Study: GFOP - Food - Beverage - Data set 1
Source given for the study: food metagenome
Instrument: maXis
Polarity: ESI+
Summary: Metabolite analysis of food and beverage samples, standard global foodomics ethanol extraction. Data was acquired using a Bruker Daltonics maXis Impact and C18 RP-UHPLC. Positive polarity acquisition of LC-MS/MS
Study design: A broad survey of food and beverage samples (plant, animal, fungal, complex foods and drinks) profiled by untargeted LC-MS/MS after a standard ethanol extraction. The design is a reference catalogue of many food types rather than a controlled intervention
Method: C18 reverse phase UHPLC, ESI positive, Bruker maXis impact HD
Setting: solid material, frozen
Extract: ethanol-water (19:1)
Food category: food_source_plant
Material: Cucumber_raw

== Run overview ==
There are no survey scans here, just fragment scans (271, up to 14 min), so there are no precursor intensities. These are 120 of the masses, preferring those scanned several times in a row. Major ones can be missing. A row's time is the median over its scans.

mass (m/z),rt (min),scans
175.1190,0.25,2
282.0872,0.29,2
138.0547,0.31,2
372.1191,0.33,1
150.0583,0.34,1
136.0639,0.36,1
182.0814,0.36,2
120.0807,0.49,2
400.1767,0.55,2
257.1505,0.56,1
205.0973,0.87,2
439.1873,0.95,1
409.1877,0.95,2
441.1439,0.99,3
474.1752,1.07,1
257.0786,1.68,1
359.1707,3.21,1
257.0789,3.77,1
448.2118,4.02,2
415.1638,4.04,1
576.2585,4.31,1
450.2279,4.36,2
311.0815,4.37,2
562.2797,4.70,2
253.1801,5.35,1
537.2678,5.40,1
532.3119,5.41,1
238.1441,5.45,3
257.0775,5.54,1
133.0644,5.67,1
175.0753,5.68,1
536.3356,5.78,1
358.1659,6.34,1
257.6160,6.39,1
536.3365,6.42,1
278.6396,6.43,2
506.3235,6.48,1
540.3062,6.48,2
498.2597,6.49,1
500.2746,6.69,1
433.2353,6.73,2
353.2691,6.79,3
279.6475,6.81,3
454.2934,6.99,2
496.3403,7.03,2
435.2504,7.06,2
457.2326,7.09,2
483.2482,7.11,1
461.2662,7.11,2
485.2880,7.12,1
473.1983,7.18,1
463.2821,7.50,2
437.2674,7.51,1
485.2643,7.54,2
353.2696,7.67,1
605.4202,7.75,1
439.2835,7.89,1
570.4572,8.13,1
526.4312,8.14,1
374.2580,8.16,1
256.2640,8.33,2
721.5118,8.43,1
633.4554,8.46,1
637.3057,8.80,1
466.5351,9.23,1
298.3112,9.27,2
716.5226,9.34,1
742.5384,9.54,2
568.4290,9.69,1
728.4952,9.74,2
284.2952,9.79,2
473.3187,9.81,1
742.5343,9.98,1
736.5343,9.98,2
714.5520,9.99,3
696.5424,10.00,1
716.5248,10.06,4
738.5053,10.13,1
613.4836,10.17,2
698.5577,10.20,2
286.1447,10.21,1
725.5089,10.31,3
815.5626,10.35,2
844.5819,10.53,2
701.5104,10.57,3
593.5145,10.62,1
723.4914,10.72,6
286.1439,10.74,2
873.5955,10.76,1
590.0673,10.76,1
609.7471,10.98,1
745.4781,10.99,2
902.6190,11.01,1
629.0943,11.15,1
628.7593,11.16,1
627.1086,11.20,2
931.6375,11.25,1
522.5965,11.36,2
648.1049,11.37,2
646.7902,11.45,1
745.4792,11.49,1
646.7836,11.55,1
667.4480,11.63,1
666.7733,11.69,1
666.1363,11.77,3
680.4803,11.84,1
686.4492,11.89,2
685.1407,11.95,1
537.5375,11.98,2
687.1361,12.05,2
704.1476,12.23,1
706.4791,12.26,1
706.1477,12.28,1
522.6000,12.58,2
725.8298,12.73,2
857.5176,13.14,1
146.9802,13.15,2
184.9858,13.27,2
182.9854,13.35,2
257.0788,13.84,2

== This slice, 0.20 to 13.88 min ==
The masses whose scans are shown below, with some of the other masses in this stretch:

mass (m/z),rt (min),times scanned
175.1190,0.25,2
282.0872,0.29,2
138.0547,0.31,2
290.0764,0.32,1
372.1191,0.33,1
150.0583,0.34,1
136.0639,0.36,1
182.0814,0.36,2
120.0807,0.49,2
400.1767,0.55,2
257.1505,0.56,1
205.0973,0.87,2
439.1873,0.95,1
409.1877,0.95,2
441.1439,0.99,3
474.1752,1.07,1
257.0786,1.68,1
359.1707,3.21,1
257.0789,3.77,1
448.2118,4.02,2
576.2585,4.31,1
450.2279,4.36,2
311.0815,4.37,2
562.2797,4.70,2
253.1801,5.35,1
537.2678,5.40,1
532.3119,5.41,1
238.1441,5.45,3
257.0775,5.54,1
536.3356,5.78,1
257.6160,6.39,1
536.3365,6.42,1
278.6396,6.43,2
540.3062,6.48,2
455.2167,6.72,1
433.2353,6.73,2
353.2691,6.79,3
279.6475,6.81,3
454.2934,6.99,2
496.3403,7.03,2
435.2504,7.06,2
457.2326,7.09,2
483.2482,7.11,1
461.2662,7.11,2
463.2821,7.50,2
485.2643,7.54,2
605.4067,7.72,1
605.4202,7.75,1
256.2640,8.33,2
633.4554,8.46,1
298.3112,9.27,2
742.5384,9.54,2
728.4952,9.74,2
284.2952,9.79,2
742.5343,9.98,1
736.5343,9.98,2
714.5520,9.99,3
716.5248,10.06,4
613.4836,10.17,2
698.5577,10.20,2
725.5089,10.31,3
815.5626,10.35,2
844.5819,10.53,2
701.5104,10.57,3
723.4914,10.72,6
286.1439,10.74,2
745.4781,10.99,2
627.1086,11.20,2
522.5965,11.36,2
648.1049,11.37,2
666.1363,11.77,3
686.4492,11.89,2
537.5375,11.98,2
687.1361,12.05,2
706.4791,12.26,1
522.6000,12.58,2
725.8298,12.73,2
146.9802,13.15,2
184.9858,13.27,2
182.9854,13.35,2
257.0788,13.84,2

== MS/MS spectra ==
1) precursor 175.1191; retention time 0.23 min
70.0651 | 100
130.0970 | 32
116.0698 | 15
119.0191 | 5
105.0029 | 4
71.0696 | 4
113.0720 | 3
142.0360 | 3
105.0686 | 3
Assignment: [M+H]+ of C6H14N4O2, probably Arginine, NC(N)=NCCCC(N)C(=O)O. (p = 0.83). Likely class: Carboxylic acids and derivatives.
Assigned peaks:
- 130.0970: C5H12N3O+ loss of CH3NO
- 116.0698: C5H10NO2+ loss of CH5N3
- 70.0651: C4H8N+ loss of C2H7N3O2
Possible structures for C6H14N4O2 [M+H]+ (probability):
- Arginine, NC(N)=NCCCC(N)C(=O)O 0.83
- other 0.17

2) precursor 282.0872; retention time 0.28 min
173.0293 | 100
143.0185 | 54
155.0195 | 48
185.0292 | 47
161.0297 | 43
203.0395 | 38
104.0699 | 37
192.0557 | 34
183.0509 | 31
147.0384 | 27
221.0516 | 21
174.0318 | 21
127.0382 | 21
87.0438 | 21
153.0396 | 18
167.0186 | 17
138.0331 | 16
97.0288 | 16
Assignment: Small ions: 104.0699 C4H10NO2+, 97.0288 C5H5O2+, 87.0438 C4H7O2+.

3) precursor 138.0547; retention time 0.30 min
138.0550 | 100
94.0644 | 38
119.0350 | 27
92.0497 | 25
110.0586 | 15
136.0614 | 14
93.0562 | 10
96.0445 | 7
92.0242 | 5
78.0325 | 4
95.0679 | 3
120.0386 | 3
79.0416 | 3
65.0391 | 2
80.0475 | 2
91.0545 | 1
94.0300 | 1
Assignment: Composition C7H8NO2+; not identified further. This scan alone may not settle the call.

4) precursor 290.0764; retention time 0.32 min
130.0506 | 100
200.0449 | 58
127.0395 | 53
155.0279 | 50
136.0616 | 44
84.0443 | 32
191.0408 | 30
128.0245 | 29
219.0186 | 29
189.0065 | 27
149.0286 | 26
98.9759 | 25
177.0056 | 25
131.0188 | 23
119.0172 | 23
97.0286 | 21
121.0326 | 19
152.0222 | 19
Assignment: Mass differences fit C6H10O5 to 128.0245. Small ions: 130.0506 C5H8NO3+, 127.0395 C6H7O3+, 84.0443 C4H6NO+. Commonly read as 84.0443 (glutamate or glutamine fragment), though other structures fit.

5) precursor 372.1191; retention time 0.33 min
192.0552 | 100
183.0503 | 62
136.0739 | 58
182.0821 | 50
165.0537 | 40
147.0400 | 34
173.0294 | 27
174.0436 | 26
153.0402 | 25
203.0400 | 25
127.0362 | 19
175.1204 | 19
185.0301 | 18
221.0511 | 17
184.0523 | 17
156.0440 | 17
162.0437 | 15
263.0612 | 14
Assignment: Mass differences fit C6H12O6 to 192.0552.

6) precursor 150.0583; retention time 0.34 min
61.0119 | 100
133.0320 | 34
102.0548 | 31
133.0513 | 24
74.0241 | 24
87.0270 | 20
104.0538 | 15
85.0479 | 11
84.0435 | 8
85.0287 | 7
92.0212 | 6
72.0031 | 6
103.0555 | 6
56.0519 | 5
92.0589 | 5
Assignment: C5H11NO2S, seen as [M+H]+; assigned to Methionine, CSCCC(N)C(=O)O.

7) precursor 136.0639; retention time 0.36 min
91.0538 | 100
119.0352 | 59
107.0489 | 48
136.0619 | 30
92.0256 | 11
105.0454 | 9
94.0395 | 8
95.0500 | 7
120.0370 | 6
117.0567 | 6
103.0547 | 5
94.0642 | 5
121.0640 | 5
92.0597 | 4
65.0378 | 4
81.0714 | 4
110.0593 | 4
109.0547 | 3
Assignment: Small ions: 95.0500 C6H7O+, 91.0538 C7H7+. Commonly read as 91.0538 (benzyl or tropylium), though other structures fit.

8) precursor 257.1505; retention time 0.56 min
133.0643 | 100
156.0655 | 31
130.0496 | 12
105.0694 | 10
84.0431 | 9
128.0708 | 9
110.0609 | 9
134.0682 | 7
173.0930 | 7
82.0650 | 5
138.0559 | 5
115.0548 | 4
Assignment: Tentative formulas, best first: C12H21N2O4+, score 0.60. If right, neutral C12H20N2O4, [M+H]+. Under C12H21N2O4+: fragments: 173.0930 C7H13N2O3+, 156.0655 C7H10NO3+, 138.0559 C7H8NO2+, 133.0643 C9H9O+, 130.0496 C5H8NO3+, 128.0708 C6H10NO2+, 115.0548 C9H7+, 110.0609 C6H8NO+, 105.0694 C8H9+, 82.0650 C5H8N+.

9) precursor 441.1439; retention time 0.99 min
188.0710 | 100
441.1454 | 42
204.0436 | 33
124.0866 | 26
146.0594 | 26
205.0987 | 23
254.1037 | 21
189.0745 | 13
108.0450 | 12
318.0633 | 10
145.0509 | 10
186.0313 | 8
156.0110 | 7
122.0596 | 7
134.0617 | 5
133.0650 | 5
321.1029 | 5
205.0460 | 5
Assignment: [M+H]+ of C18H24N4O7S, probably Cc1cc(C)nc(NS(=O)(=O)c2ccc(NC3OC(CO)C(O)C(O)C3O)cc2)n1. (p = 0.73). Likely class: Benzene and substituted derivatives.
Assigned peaks:
- 441.1454: precursor
- 318.0633: C12H16NO7S+ loss of C6H9N3
- 254.1037: C12H16NO5+ loss of C6H9N3O2S
- 188.0710: C11H10NO2+
- 156.0110: C6H6NO2S+
- 146.0594: C9H8NO+
- 145.0509: C7H5N4+
- 133.0650: C9H9O+
- 124.0866: C6H10N3+
- 122.0596: C7H8NO+
- 108.0450: C6H6NO+
Possible structures for C18H24N4O7S [M+H]+ (probability):
- Cc1cc(C)nc(NS(=O)(=O)c2ccc(NC3OC(CO)C(O)C(O)C3O)cc2)n1 0.73
- other 0.27

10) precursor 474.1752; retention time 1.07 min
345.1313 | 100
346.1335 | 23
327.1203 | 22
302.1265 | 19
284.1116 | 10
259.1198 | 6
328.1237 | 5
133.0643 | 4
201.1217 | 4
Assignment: [M+H]+ of C20H23N7O7, probably Folinic acid, Nc1nc(=O)c2c([nH]1)NCC(CNc1ccc(C(=O)NC(CCC(=O)O)C(=O)O)cc1)N2C=O. (p = 0.74).
Assigned peaks:
- 345.1313: C15H17N6O4+ loss of C5H7NO3
- 259.1198: C13H15N4O2+
Possible structures for C20H23N7O7 [M+H]+ (probability):
- Folinic acid, Nc1nc(=O)c2c([nH]1)NCC(CNc1ccc(C(=O)NC(CCC(=O)O)C(=O)O)cc1)N2C=O 0.74
- CN1C(=O)c2nc(N)nc(=O)n2CC1CNc1ccc(C(=O)NC(CCC(=O)O)C(=O)O)cc1 0.05
- 10-Formyltetrahydrofolate, Nc1nc2c(c(=O)[nH]1)NC(CN(C=O)c1ccc(C(=O)NC(CCC(=O)O)C(=O)O)cc1)CN2 0.03
- other 0.18

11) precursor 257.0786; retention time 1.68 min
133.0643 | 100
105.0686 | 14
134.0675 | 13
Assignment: Tentatively 1'-Acetoxychavicol acetate, C=CC(OC(C)=O)c1ccc(OC(C)=O)cc1 or a related isomer (C13H14O4, [M+Na]+). (p = 0.50).
Assigned peaks:
- 133.0643: C9H9O+ loss of C4H5NaO3
Possible structures for C13H14O4 [M+Na]+ (probability):
- 1'-Acetoxychavicol acetate, C=CC(OC(C)=O)c1ccc(OC(C)=O)cc1 0.37
- 4-hydroxy cinnamyl alcohol diacetate, CC(=O)OCC=Cc1ccc(OC(C)=O)cc1 0.05
- other 0.58

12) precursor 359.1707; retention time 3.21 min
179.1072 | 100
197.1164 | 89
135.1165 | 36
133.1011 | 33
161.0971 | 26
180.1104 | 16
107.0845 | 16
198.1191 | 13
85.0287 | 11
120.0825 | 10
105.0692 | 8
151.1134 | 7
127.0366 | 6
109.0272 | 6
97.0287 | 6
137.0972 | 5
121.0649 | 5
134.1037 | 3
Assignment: Tentative formulas, best first: C18H23N4O4+, score 0.12. Mass differences fit C6H10O5 to 197.1164, C6H12O6 to 179.1072. Small ions: 135.1165 C10H15+, 133.1011 C10H13+, 105.0692 C8H9+, 97.0287 C5H5O2+, 85.0287 C4H5O2+.

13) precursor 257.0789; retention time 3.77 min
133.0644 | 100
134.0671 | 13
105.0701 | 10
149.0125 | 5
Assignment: Tentatively 1'-Acetoxychavicol acetate, C=CC(OC(C)=O)c1ccc(OC(C)=O)cc1 or a related isomer (C13H14O4, [M+Na]+). (p = 0.50).
Assigned peaks:
- 133.0644: C9H9O+ loss of C4H5NaO3
- 105.0701: C8H9+ loss of C5H5NaO4
Possible structures for C13H14O4 [M+Na]+ (probability):
- 1'-Acetoxychavicol acetate, C=CC(OC(C)=O)c1ccc(OC(C)=O)cc1 0.37
- 4-hydroxy cinnamyl alcohol diacetate, CC(=O)OCC=Cc1ccc(OC(C)=O)cc1 0.05
- other 0.58

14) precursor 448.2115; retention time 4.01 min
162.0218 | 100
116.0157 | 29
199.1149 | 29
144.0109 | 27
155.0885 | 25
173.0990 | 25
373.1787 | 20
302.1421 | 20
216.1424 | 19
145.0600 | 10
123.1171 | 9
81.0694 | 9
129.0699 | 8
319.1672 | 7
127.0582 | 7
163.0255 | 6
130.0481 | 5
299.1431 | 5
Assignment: Likely formula C19H33N3O7S ([M+H]+, ion C19H34N3O7S+). (p = 0.97). Likely class: Carboxylic acids and derivatives.
Assigned peaks:
- 373.1787: C17H29N2O5S+ loss of C2H5NO2
- 319.1672: C14H27N2O4S+ loss of C5H7NO3
- 302.1421: C14H24NO4S+ loss of C5H10N2O3
- 299.1431: C14H23N2O3S+ loss of C5H11NO4
- 216.1424: C11H22NOS+
- 199.1149: C11H19OS+
- 173.0990: C9H17OS+
- 162.0218: C5H8NO3S+
- 155.0885: C9H15S+
- 145.0600: C5H9N2O3+
- 144.0109: C5H6NO2S+
- 129.0699: C10H9+
- 127.0582: C7H11S+
- 123.1171: C9H15+
- 116.0157: C4H6NOS+
- 81.0694: C6H9+

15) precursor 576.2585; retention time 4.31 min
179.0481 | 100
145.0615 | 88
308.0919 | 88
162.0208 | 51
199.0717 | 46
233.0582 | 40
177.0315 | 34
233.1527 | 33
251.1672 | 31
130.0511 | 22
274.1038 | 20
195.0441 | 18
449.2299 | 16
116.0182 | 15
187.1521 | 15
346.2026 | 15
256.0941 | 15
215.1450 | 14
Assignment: Likely formula C25H41N3O10S ([M+H]+, ion C25H42N3O10S+). (p = 0.80). Likely class: Carboxylic acids and derivatives.
Assigned peaks:
- 274.1038: C10H16N3O6+
- 251.1672: C12H27O3S+
- 233.1527: C15H21O2+
- 233.0582: C8H13N2O4S+
- 199.0717: C8H11N2O4+
- 187.1521: C11H23S+
- 145.0615: C5H9N2O3+

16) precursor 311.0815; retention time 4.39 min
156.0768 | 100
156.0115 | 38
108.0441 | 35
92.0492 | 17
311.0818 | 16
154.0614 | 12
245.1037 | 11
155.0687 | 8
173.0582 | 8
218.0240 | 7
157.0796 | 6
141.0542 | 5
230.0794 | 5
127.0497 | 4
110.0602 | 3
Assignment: [M+H]+ of C12H14N4O4S, probably Sulfadimethoxine, COc1cc(NS(=O)(=O)c2ccc(N)cc2)nc(OC)n1. (p = 0.79). Likely class: Benzene and substituted derivatives.
Assigned peaks:
- 311.0818: precursor
- 245.1037: C12H13N4O2+ loss of H2O2S
- 218.0240: C6H8N3O4S+ loss of C6H7N
- 156.0768: C6H10N3O2+ loss of C6H5NO2S
- 156.0115: C6H6NO2S+ loss of C6H9N3O2
- 154.0614: C6H8N3O2+ loss of C6H7NO2S
- 141.0542: C7H9O3+ loss of C5H6N4OS
- 108.0441: C6H6NO+
- 92.0492: C6H6N+
Possible structures for C12H14N4O4S [M+H]+ (probability):
- Sulfadimethoxine, COc1cc(NS(=O)(=O)c2ccc(N)cc2)nc(OC)n1 0.79
- sulphamoprine, COc1cc(OC)nc(NS(=O)(=O)c2ccc(N)cc2)n1 0.09
- Sulfadoxine, COc1ncnc(NS(=O)(=O)c2ccc(N)cc2)c1OC 0.05
- other 0.07

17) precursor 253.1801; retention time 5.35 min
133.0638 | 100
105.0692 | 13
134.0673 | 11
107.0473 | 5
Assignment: Likely formula C15H24O3 ([M+H]+, ion C15H25O3+). (p = 0.74).
Assigned peaks:
- 133.0638: C9H9O+
- 105.0692: C8H9+ loss of C7H16O3

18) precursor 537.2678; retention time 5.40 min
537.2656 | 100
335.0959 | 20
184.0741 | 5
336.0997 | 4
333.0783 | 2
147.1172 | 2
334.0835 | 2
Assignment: Tentative formulas, best first: C32H41O5S+, score 0.09. Small ions: 147.1172 C11H15+.

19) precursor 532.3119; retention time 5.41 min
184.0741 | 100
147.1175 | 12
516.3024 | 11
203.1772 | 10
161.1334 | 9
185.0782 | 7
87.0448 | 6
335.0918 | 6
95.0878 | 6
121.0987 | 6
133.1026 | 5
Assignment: Small ions: 161.1334 C12H17+, 147.1175 C11H15+, 87.0448 C4H7O2+.

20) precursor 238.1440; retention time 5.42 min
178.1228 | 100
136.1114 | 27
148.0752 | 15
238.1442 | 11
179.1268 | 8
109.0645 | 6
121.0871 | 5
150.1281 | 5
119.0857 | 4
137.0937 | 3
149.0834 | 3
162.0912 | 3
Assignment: Likely formula C13H19NO3 ([M+H]+, ion C13H20NO3+). (p = 0.88).
Assigned peaks:
- 238.1442: precursor
- 178.1228: C11H16NO+ loss of C2H4O2
- 150.1281: C10H16N+ loss of C3H4O3
- 148.0752: C9H10NO+ loss of C4H10O2
- 136.1114: C9H14N+ loss of C4H6O3
- 109.0645: C7H9O+ loss of C6H11NO2

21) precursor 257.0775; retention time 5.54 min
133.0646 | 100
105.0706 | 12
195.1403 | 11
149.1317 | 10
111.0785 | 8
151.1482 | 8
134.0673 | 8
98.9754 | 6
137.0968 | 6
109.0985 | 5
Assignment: Likely formula C13H14O4 ([M+Na]+, ion C13H14NaO4+). (p = 0.85).
Assigned peaks:
- 137.0968: C9H13O+ loss of C4HNaO3
- 133.0646: C9H9O+ loss of C4H5NaO3
- 105.0706: C8H9+ loss of C5H5NaO4
Possible structures for C13H14O4 [M+Na]+ (probability):
- 1'-Acetoxychavicol acetate, C=CC(OC(C)=O)c1ccc(OC(C)=O)cc1 0.35
- 4-hydroxy cinnamyl alcohol diacetate, CC(=O)OCC=Cc1ccc(OC(C)=O)cc1 0.05
- other 0.60

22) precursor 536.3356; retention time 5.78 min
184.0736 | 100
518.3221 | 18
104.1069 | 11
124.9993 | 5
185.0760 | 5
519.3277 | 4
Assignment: A weak lead: LPC 18:2;O, C26H50NO8P, [M+H]+. (p = 0.92).
Assigned peaks:
- 518.3221: C26H49NO7P+ loss of H2O
- 184.0736: C5H15NO4P+
- 124.9993: C2H6O4P+
- 104.1069: C5H14NO+

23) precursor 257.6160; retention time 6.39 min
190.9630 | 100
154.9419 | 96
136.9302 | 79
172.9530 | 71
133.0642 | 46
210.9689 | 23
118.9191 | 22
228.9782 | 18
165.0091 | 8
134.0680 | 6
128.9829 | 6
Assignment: Likely inorganic or metal-containing ion. (p = 0.80)

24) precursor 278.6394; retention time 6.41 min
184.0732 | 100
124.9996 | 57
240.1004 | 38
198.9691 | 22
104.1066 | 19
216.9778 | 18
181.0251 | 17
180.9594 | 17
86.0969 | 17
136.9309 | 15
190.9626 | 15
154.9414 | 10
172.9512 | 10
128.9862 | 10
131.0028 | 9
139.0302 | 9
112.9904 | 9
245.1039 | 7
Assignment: No annotation.

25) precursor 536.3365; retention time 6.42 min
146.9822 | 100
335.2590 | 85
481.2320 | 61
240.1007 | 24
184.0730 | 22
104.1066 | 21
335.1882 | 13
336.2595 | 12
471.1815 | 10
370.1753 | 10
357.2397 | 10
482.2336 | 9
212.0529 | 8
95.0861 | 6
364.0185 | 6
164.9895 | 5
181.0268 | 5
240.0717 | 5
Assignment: Best ion formula, uncertain: C26H51NO8P+.

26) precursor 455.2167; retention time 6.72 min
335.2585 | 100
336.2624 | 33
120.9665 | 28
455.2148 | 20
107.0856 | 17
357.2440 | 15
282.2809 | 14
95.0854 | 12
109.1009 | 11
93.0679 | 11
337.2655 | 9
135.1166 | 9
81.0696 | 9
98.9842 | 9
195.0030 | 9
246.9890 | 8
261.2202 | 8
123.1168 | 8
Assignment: Composition C21H37NaO7P+; not identified further.

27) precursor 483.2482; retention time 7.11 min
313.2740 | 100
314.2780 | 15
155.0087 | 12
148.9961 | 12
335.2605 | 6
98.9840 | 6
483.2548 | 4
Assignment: Likely formula C23H41O7P ([M+Na]+, ion C23H41NaO7P+). (p = 0.82).
Assigned peaks:
- 313.2740: C19H37O3+ loss of C4H4NaO4P
Possible structures for C23H41O7P [M+Na]+ (probability):
- CCC=CCC=CCC=CCCCCCCCC(=O)OCC(O)COP(=O)(O)OCC 0.49
- other 0.51

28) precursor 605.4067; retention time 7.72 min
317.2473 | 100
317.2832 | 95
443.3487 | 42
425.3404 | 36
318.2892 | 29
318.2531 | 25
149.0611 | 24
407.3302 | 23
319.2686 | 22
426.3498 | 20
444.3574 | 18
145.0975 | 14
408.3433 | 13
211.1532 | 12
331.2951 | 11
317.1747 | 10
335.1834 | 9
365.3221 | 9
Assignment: Mass differences fit C6H12O6 to 425.3404.

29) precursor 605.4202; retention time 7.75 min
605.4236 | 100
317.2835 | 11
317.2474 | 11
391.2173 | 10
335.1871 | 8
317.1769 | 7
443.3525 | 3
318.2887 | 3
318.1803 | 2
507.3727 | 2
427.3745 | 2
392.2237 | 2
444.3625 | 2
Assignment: Best ion formula, uncertain: C30H62NaO10+. This ion alone may not settle the call.

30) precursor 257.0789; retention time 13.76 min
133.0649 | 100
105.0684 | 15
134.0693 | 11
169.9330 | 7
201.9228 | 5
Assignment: Tentatively 1'-Acetoxychavicol acetate, C=CC(OC(C)=O)c1ccc(OC(C)=O)cc1 or a related isomer (C13H14O4, [M+Na]+). (p = 0.50).
Assigned peaks:
- 133.0649: C9H9O+ loss of C4H5NaO3
Possible structures for C13H14O4 [M+Na]+ (probability):
- 1'-Acetoxychavicol acetate, C=CC(OC(C)=O)c1ccc(OC(C)=O)cc1 0.37
- 4-hydroxy cinnamyl alcohol diacetate, CC(=O)OCC=Cc1ccc(OC(C)=O)cc1 0.05
- other 0.58

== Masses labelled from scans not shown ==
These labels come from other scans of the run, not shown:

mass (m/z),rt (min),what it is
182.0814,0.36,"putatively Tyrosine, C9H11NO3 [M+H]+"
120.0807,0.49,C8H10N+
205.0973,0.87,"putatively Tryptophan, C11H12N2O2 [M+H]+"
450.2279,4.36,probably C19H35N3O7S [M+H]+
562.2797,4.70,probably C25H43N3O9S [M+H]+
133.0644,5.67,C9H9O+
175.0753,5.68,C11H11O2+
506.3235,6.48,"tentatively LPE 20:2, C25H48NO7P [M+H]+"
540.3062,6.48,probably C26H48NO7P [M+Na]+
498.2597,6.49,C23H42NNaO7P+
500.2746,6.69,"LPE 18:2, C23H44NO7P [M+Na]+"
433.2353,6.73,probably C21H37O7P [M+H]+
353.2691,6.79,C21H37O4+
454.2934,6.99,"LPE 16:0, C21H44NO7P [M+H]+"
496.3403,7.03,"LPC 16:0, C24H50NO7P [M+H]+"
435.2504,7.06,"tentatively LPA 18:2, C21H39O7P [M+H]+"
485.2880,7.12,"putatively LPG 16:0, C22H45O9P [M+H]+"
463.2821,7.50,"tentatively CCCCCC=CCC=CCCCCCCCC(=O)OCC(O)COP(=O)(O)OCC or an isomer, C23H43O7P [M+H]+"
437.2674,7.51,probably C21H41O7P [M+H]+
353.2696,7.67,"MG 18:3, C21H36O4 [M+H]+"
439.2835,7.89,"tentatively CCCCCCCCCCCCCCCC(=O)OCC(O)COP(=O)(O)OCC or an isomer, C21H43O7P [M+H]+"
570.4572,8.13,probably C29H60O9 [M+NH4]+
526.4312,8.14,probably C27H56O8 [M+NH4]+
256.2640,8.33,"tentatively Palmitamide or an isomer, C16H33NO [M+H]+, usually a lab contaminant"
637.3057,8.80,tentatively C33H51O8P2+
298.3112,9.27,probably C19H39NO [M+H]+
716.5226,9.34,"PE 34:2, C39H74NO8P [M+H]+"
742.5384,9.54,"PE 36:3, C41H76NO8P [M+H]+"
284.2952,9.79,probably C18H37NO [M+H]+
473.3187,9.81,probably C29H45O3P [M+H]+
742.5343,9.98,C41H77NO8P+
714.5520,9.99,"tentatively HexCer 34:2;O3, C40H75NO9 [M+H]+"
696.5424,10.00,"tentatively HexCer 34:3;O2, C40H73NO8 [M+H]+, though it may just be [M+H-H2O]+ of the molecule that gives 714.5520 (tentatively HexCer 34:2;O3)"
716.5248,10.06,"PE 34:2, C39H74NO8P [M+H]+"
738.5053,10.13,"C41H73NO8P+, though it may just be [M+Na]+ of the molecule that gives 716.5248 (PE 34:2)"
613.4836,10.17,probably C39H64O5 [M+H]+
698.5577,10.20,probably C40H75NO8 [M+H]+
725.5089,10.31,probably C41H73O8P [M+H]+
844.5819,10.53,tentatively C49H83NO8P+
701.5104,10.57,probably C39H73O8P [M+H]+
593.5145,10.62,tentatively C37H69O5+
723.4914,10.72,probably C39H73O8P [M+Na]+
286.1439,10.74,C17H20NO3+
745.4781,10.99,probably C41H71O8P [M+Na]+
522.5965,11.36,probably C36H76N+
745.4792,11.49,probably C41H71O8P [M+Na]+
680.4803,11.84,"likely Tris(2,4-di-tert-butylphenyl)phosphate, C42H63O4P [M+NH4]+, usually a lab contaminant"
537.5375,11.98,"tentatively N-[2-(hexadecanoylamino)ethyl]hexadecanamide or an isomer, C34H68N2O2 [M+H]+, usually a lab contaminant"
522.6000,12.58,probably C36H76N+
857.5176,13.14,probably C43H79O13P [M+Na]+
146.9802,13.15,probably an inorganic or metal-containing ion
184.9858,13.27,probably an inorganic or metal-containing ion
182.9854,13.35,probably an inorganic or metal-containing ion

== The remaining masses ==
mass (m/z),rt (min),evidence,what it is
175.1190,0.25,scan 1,"likely Arginine, C6H14N4O2 [M+H]+"
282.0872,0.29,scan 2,unlabelled
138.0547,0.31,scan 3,probably C7H8NO2+
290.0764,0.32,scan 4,unlabelled
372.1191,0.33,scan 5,unlabelled
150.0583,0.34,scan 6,"likely Methionine, C5H11NO2S [M+H]+"
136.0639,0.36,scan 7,unlabelled
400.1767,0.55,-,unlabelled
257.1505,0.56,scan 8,unlabelled
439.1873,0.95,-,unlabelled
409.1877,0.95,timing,probably [2M+H]+ of the molecule that gives 205.0973 (putatively Tryptophan)
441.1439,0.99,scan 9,"likely Cc1cc(C)nc(NS(=O)(=O)c2ccc(NC3OC(CO)C(O)C(O)C3O)cc2)n1, C18H24N4O7S [M+H]+"
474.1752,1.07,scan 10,"likely Folinic acid, C20H23N7O7 [M+H]+"
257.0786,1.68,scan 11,"tentatively 1'-Acetoxychavicol acetate or an isomer, C13H14O4 [M+Na]+"
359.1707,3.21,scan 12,unlabelled
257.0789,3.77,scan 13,"tentatively 1'-Acetoxychavicol acetate or an isomer, C13H14O4 [M+Na]+"
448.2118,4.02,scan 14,probably C19H33N3O7S [M+H]+
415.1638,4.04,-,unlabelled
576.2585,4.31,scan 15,probably C25H41N3O10S [M+H]+
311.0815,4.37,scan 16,"likely Sulfadimethoxine, C12H14N4O4S [M+H]+, often an added standard"
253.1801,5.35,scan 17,probably C15H24O3 [M+H]+
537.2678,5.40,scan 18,unlabelled
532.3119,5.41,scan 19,unlabelled
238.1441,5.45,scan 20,probably C13H19NO3 [M+H]+
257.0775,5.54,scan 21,probably C13H14O4 [M+Na]+
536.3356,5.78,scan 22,"tentatively LPC 18:2;O, C26H50NO8P [M+H]+"
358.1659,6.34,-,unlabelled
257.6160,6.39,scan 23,probably an inorganic or metal-containing ion
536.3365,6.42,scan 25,tentatively C26H51NO8P+
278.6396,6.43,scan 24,unlabelled
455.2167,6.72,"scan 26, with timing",probably [M+Na]+ of the molecule that gives 433.2353 (C21H37O7P)
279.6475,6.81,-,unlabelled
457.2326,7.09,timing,probably [M+Na]+ of the molecule that gives 435.2504 (tentatively LPA 18:2)
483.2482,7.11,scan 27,probably C23H41O7P [M+Na]+
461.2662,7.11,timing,probably [M+H]+ of the molecule that gives 483.2482 (C23H41O7P)
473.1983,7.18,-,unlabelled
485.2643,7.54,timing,probably [M+Na]+ of the molecule that gives 463.2821 (tentatively CCCCCC=CCC=CCCCCCCCC(=O)OCC(O)COP(=O)(O)OCC or an isomer)
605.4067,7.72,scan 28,unlabelled
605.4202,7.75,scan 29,tentatively C30H62NaO10+
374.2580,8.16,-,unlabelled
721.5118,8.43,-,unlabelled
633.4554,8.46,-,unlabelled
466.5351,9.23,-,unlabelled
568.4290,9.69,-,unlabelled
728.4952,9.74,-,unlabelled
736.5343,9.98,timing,probably [M+Na]+ of the molecule that gives 714.5520 (tentatively HexCer 34:2;O3)
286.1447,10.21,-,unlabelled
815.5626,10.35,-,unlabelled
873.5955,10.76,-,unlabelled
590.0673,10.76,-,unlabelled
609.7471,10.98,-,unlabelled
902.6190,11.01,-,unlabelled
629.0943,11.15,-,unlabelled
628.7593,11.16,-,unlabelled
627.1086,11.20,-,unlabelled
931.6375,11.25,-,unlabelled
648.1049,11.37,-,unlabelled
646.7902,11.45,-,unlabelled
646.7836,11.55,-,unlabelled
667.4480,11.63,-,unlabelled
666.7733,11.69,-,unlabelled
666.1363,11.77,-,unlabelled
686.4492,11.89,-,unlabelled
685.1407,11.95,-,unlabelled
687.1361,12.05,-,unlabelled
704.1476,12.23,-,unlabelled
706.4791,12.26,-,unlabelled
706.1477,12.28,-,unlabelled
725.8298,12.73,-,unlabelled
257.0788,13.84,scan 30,"tentatively 1'-Acetoxychavicol acetate or an isomer, C13H14O4 [M+Na]+"

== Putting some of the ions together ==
- At 0.87 min, 2 masses probably come from one molecule, putatively Tryptophan (C11H12N2O2): 205.0973 [M+H]+ and 409.1877 [2M+H]+.
- At 6.73 min, 2 masses probably come from one molecule, C21H37O7P: 433.2353 [M+H]+ and 455.2167 [M+Na]+.
- At 7.06 min, 2 masses probably come from one molecule, tentatively LPA 18:2 (C21H39O7P): 435.2504 [M+H]+ and 457.2326 [M+Na]+.
- At 7.11 min, 2 masses probably come from one molecule, C23H41O7P: 483.2482 [M+Na]+ and 461.2662 [M+H]+.
- At 7.50 min, 2 masses probably come from one molecule, tentatively CCCCCC=CCC=CCCCCCCCC(=O)OCC(O)COP(=O)(O)OCC or an isomer (C23H43O7P): 463.2821 [M+H]+ and 485.2643 [M+Na]+.
- At 9.99 min, 2 masses probably come from one molecule, tentatively HexCer 34:2;O3 (C40H75NO9): 714.5520 [M+H]+ and 736.5343 [M+Na]+.